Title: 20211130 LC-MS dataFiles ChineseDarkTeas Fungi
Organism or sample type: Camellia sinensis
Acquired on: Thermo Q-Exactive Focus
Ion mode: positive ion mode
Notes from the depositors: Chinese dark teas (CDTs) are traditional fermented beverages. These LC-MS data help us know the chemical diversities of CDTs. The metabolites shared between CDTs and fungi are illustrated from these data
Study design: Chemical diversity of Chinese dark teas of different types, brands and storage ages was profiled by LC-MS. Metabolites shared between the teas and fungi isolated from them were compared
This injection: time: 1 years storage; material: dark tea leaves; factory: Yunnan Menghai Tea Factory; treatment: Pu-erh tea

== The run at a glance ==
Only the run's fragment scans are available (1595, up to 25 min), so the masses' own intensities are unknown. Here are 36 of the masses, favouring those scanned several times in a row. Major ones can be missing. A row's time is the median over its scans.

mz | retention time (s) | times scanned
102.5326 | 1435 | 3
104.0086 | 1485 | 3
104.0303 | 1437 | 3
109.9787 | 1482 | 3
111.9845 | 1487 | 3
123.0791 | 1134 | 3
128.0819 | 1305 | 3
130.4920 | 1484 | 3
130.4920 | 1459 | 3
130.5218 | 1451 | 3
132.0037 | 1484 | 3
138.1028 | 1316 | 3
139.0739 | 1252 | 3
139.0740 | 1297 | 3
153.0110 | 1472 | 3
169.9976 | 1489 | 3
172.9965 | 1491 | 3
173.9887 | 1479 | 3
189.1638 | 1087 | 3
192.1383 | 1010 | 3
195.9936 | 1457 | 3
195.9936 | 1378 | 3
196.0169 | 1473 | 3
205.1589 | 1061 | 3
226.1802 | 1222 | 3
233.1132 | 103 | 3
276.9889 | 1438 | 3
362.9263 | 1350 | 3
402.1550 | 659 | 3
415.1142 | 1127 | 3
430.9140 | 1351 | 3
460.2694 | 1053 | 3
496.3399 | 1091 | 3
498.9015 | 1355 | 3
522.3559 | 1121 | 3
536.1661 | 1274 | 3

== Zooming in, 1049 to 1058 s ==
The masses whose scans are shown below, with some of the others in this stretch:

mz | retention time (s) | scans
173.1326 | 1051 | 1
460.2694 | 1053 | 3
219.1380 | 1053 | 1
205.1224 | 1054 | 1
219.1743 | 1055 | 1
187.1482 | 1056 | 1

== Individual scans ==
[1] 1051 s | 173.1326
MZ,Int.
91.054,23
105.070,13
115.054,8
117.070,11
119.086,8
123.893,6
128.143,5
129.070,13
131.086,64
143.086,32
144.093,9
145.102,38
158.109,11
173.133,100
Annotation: Composition C13H17+; not identified further. Confidence 1.00.
Assigned peaks:
91.054 C7H7+ (C6H10 lost)
105.070 C8H9+ (C5H8 lost)
115.054 C9H7+ (C4H10 lost)
117.070 C9H9+ (C4H8 lost)
119.086 C9H11+ (C4H6 lost)
129.070 C10H9+ (C3H8 lost)
131.086 C10H11+ (C3H6 lost)
143.086 C11H11+ (C2H6 lost)
144.093 C11H12+•
145.102 C11H13+ (C2H4 lost)
158.109 C12H14+•
173.133 precursor

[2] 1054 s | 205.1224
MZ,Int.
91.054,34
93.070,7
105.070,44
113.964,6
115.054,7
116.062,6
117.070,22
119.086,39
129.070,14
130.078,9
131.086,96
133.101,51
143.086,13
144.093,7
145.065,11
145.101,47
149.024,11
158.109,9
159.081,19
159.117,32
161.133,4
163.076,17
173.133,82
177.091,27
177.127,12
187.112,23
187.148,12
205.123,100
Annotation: Composition C13H17O2+; not identified further. Confidence 1.00.
Assigned peaks:
91.054 C7H7+
93.070 C7H9+
105.070 C8H9+
115.054 C9H7+ (C4H10O2 lost)
117.070 C9H9+ (C4H8O2 lost)
119.086 C9H11+ (C4H6O2 lost)
129.070 C10H9+ (C3H8O2 lost)
131.086 C10H11+ (C3H6O2 lost)
133.101 C10H13+ (C3H4O2 lost)
143.086 C11H11+ (C2H6O2 lost)
145.065 C10H9O+ (C3H8O lost)
145.101 C11H13+ (C2H4O2 lost)
159.081 C11H11O+ (C2H6O lost)
159.117 C12H15+ (CH2O2 lost)
161.133 C12H17+ (CO2 lost)
163.076 C10H11O2+ (C3H6 lost)
177.091 C11H13O2+ (C2H4 lost)
177.127 C12H17O+ (CO lost)
187.112 C13H15O+ (H2O lost)
205.123 precursor

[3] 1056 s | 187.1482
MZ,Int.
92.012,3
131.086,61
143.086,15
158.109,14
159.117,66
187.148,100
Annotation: Composition C14H19+; not identified further. Confidence 0.99.
Assigned peaks:
131.086 C10H11+ (C4H8 lost)
143.086 C11H11+ (C3H8 lost)
158.109 C12H14+•
159.117 C12H15+ (C2H4 lost)
187.148 precursor

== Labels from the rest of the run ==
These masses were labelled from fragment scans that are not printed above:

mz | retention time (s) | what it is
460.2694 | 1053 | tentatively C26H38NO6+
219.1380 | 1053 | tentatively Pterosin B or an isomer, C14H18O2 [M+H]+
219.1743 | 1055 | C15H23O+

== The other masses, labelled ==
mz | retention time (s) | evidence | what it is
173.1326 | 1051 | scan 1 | C13H17+
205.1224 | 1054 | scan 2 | C13H17O2+
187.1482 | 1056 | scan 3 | C14H19+